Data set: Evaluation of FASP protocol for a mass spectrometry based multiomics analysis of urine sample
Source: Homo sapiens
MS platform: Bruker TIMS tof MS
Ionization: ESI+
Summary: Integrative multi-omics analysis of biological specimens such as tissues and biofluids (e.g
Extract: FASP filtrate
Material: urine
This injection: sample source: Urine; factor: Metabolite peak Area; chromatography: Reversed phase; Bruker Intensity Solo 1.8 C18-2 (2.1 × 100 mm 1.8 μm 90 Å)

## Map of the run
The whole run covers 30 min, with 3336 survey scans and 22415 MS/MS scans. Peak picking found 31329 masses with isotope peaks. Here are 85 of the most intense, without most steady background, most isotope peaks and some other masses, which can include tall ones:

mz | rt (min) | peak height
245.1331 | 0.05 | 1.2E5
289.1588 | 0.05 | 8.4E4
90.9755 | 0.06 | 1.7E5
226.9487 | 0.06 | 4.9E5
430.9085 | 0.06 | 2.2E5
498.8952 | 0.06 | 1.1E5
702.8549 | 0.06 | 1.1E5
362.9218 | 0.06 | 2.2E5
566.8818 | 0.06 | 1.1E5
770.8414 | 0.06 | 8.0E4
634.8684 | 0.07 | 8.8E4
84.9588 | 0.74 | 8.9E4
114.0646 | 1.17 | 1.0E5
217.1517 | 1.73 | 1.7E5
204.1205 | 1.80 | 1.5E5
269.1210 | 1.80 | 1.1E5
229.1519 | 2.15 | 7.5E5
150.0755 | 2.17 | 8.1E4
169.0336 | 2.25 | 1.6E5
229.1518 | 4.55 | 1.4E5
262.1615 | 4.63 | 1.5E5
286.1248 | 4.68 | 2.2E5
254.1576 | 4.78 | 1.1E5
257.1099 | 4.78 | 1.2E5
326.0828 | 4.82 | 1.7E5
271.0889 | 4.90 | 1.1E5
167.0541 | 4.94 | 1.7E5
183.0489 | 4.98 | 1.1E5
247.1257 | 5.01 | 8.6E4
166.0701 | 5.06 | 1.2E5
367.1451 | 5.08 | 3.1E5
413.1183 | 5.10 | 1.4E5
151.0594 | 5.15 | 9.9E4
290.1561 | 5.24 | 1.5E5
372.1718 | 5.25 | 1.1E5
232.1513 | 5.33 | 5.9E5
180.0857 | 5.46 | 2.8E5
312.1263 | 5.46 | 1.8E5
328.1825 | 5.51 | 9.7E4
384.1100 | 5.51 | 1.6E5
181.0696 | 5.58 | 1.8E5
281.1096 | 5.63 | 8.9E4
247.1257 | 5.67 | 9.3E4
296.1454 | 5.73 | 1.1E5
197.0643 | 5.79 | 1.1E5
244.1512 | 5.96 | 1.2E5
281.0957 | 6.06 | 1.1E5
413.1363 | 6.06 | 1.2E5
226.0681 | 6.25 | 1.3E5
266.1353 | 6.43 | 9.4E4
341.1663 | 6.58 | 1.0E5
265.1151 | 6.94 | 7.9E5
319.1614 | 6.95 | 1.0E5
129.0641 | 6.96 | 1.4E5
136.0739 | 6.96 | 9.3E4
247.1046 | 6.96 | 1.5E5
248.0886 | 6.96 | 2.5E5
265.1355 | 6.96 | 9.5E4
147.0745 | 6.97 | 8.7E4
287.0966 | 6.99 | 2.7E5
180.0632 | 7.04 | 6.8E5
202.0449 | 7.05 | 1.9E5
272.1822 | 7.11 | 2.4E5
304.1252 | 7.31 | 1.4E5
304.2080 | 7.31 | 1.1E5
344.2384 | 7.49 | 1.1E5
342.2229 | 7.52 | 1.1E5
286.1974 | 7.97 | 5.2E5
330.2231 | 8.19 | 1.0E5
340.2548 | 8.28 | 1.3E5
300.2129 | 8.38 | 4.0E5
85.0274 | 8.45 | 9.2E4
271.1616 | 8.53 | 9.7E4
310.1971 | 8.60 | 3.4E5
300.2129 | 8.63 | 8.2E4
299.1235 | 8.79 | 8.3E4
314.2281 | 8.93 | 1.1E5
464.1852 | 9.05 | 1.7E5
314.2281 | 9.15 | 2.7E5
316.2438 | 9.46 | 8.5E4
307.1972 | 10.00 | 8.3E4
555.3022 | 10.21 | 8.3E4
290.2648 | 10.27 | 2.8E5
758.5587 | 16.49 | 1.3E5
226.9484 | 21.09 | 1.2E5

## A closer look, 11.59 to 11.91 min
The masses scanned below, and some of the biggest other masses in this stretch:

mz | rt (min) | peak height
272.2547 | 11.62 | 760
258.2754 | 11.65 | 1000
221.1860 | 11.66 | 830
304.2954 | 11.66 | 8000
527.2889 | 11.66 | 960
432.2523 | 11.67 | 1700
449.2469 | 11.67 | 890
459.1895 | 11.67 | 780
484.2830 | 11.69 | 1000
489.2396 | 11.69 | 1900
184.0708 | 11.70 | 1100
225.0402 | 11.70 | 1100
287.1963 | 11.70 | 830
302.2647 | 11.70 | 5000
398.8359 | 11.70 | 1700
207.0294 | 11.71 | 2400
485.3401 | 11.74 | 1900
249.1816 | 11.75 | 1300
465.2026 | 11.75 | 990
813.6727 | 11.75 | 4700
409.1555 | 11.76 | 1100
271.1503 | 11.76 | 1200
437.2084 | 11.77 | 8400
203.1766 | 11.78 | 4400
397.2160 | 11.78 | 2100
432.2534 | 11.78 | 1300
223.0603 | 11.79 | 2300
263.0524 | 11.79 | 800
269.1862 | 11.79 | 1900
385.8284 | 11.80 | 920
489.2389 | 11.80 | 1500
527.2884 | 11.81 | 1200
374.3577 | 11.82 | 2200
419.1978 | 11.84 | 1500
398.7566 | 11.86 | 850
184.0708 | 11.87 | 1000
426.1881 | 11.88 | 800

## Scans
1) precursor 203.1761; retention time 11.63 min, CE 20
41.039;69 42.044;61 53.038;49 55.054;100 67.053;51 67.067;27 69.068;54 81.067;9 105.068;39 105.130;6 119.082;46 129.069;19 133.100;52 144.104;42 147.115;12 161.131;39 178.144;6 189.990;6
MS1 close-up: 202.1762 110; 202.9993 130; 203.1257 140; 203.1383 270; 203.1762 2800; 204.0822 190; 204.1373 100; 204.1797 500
Best ion formula, uncertain: C15H23+. This scan alone may not settle the call.
Peaks:
41.039: C3H5+
53.038: C4H5+
55.054: C4H7+
67.053: C5H7+
69.068: C5H9+
105.068: C8H9+ (loss of C7H14)
133.100: C10H13+ (loss of C5H10)
147.115: C11H15+ (loss of C4H8)
161.131: C12H17+ (loss of C3H6)

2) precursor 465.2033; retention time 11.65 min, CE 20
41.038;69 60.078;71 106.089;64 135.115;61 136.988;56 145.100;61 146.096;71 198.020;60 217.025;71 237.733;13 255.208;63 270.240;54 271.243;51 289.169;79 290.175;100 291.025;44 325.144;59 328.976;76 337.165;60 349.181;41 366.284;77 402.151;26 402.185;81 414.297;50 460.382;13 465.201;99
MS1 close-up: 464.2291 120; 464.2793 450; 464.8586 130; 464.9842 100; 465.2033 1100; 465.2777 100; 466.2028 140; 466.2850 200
Losses from the precursor: C6H8O6 to 289.169. By mass alone: 41.038 C3H5+.

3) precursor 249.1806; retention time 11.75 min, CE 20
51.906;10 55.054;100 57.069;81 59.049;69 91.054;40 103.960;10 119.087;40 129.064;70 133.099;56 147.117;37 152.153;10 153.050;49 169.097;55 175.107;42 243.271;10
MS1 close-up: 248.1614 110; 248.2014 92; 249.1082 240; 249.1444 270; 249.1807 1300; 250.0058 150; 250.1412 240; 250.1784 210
Best ion formula, uncertain: C16H25O2+. This spectrum alone may not be enough to confirm it.
Peaks:
55.054: C4H7+
57.069: C4H9+
59.049: C3H7O+
91.054: C7H7+
119.087: C9H11+
133.099: C10H13+
147.117: C11H15+

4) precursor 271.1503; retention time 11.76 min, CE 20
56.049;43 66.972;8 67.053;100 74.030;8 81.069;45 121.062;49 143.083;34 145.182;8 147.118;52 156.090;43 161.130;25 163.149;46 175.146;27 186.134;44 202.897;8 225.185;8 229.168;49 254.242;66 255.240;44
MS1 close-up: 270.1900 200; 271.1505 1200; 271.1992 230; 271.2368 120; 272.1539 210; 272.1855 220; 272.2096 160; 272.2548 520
By mass alone: 163.149 C12H19+, 56.049 C3H6N+.

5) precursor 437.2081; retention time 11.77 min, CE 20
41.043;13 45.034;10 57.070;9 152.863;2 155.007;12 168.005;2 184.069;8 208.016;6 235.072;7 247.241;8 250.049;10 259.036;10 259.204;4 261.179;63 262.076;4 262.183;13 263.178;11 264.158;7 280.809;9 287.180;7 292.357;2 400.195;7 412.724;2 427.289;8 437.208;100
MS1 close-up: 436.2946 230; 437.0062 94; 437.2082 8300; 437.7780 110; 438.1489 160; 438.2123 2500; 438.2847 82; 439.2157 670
Best ion formula, uncertain: C21H34NaO8+. This scan alone may not settle the call.
Peaks:
45.034: C2H5O+
57.070: C4H9+
247.241: C18H31+
261.179: C15H26NaO2+
437.208: C21H34NaO8+ (precursor)

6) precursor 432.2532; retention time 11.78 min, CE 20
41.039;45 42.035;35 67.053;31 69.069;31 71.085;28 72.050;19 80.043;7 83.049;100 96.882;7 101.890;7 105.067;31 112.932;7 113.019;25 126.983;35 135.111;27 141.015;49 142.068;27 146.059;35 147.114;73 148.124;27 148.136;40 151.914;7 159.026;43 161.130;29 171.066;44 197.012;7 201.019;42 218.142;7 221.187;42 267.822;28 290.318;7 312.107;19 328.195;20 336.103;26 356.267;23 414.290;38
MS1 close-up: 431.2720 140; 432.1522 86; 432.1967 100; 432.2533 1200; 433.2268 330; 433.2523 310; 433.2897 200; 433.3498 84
Best ion formula, uncertain: C21H38NO8+. This scan alone may not settle the call.
Peaks:
41.039: C3H5+
42.035: C2H4N+
67.053: C5H7+
69.069: C5H9+
71.085: C5H11+
83.049: C5H7O+
146.059: C9H8NO+
159.026: C6H7O5+
161.130: C12H17+
171.066: C8H11O4+
221.187: C15H25O+
328.195: C13H30NO8+

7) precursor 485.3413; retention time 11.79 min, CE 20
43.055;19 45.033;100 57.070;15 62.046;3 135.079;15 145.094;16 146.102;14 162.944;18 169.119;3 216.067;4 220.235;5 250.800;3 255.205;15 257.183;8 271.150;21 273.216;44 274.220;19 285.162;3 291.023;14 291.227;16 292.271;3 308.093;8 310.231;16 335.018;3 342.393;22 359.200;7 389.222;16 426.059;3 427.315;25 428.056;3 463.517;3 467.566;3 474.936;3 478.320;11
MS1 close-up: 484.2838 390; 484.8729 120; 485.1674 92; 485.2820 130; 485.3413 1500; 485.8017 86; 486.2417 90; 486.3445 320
Best ion formula, uncertain: C27H49O7+. This scan alone may not settle the call. Some main peaks are unassigned, so the spectrum may be mixed.

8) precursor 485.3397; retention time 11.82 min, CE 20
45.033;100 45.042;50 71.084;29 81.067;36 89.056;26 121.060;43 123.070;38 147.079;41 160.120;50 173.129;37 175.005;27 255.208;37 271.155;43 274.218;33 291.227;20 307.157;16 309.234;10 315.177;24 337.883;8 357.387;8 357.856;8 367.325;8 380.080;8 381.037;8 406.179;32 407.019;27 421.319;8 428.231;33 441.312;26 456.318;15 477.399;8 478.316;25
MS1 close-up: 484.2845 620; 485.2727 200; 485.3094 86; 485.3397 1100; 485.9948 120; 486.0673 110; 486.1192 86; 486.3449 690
Best ion formula, uncertain: C27H49O7+. This scan alone may not settle the call. Some main peaks are unassigned, so the spectrum may be mixed.

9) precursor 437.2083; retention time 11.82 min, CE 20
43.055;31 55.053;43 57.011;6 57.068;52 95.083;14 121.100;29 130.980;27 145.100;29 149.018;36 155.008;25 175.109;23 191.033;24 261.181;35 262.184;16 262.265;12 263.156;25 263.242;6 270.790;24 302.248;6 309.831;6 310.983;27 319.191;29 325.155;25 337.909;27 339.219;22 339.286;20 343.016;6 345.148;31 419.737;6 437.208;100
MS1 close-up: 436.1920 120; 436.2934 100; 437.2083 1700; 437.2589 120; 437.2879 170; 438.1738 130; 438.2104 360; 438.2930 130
Best ion formula, uncertain: C21H34NaO8+. This ion alone may not settle the call.
Peaks:
43.055: C3H7+
55.053: C4H7+
57.068: C4H9+
261.181: C15H26NaO2+
319.191: C19H27O4+
345.148: C14H26NaO8+ (loss of C7H8)
437.208: C21H34NaO8+ (precursor)

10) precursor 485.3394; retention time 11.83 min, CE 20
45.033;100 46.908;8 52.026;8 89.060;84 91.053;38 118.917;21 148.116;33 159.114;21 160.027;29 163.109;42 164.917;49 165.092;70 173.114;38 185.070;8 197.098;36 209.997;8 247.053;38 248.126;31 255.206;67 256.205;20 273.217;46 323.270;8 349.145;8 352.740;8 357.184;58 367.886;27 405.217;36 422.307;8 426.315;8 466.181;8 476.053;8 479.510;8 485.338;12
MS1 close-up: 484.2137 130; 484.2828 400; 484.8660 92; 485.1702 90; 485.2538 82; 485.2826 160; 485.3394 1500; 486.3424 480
Best ion formula, uncertain: C27H49O7+. This scan alone may not settle the call.
Peaks:
45.033: C2H5O+
91.053: C7H7+
163.109: C11H15O+
165.092: C10H13O2+
255.206: C19H27+
323.270: C24H35+
Ranked candidates for C27H48O7 [M+H]+:
CCCCCCCCCc1ccc(OCCOCCOCCOCCOCCOCCO)cc1, p=24%
CCCCCCCCCc1ccccc1OCCOCCOCCOCCOCCOCCO, p=3%
not listed, p=73%

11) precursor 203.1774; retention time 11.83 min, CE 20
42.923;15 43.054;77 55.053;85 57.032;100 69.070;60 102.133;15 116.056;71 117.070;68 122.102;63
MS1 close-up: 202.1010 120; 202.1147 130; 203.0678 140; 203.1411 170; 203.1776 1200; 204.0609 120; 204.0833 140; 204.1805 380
Best ion formula, uncertain: C15H23+. Possibly formed in the source.
Peaks:
43.054: C3H7+
55.053: C4H7+
69.070: C5H9+
117.070: C9H9+ (loss of C6H14)

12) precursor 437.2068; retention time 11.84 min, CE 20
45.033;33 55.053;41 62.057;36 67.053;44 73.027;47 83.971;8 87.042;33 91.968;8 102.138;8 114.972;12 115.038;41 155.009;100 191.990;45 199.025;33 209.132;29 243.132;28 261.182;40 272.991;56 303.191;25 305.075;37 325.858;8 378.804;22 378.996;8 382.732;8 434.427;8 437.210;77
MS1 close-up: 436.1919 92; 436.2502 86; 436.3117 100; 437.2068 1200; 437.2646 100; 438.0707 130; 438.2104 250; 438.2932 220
By mass alone: 87.042 C4H7O2+, 73.027 C3H5O2+, 55.053 C4H7+, 45.033 C2H5O+.

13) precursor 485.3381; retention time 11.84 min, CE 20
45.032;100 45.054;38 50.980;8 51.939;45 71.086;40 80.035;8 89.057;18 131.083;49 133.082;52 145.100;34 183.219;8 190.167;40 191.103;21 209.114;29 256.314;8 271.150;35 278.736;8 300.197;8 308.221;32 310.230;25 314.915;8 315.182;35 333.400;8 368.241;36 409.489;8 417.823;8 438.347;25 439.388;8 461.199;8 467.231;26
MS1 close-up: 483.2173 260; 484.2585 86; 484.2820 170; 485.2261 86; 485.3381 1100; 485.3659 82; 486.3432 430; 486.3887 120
Best ion formula, uncertain: C27H49O7+. This scan alone may not settle the call. Some main peaks are unassigned, so the spectrum may be mixed.

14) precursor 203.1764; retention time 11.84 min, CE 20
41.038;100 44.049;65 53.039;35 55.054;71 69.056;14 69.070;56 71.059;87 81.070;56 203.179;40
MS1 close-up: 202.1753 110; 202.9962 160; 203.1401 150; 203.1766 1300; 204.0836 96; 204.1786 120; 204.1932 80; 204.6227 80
Best ion formula, uncertain: C15H23+. Possibly formed in the source.
Peaks:
41.038: C3H5+
53.039: C4H5+
55.054: C4H7+
69.070: C5H9+
81.070: C6H9+
203.179: C15H23+ (precursor)

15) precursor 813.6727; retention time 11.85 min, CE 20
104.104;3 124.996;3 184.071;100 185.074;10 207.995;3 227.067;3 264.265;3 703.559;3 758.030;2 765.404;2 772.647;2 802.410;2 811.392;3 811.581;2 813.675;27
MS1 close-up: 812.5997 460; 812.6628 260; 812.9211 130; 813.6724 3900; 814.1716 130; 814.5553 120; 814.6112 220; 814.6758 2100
Lipid SM 42:2;O2 (C47H93N2O6P, [M+H]+); chains and positions are not fixed.
Peaks:
184.071: C5H15NO4P+
813.675: C47H94N2O6P+ (precursor)

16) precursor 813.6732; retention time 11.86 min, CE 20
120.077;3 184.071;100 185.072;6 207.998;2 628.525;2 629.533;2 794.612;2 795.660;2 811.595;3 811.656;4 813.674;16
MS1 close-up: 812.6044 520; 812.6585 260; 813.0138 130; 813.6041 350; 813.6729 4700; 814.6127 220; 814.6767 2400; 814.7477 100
Probably SM 42:2;O2, C47H93N2O6P, as [M+H]+.
Peaks:
184.071: C5H15NO4P+
813.674: C47H94N2O6P+ (precursor)

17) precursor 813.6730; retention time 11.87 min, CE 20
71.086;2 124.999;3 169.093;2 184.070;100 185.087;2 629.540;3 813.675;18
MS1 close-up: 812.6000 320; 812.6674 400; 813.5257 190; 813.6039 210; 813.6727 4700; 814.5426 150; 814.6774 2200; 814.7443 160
The ion is C47H94N2O6P+.

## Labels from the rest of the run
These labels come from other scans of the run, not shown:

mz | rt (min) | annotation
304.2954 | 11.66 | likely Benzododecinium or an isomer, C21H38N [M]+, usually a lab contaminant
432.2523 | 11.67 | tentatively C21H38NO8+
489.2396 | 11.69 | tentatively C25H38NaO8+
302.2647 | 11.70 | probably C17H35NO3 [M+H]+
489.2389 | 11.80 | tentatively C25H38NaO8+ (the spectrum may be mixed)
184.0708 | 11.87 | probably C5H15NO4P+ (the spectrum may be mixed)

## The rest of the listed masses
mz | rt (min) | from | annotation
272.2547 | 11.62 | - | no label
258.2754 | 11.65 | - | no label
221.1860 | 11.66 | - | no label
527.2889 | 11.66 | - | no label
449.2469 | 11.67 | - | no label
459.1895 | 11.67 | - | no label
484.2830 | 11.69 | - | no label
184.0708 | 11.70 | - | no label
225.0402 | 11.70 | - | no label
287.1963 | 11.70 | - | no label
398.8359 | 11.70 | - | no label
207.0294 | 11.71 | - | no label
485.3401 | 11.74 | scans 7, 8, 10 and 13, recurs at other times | tentatively C27H49O7+ (the spectrum may be mixed) (perhaps background, or a peak's tail)
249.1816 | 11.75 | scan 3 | tentatively C16H25O2+
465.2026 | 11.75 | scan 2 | no label
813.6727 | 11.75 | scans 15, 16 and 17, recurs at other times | SM 42:2;O2, C47H93N2O6P [M+H]+ (perhaps background, or a peak's tail)
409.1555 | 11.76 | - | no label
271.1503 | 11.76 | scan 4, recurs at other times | no label (perhaps background, or a peak's tail)
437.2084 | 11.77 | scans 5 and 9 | tentatively C21H34NaO8+
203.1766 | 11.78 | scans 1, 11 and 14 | tentatively C15H23+
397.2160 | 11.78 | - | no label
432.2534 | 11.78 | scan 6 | tentatively C21H38NO8+
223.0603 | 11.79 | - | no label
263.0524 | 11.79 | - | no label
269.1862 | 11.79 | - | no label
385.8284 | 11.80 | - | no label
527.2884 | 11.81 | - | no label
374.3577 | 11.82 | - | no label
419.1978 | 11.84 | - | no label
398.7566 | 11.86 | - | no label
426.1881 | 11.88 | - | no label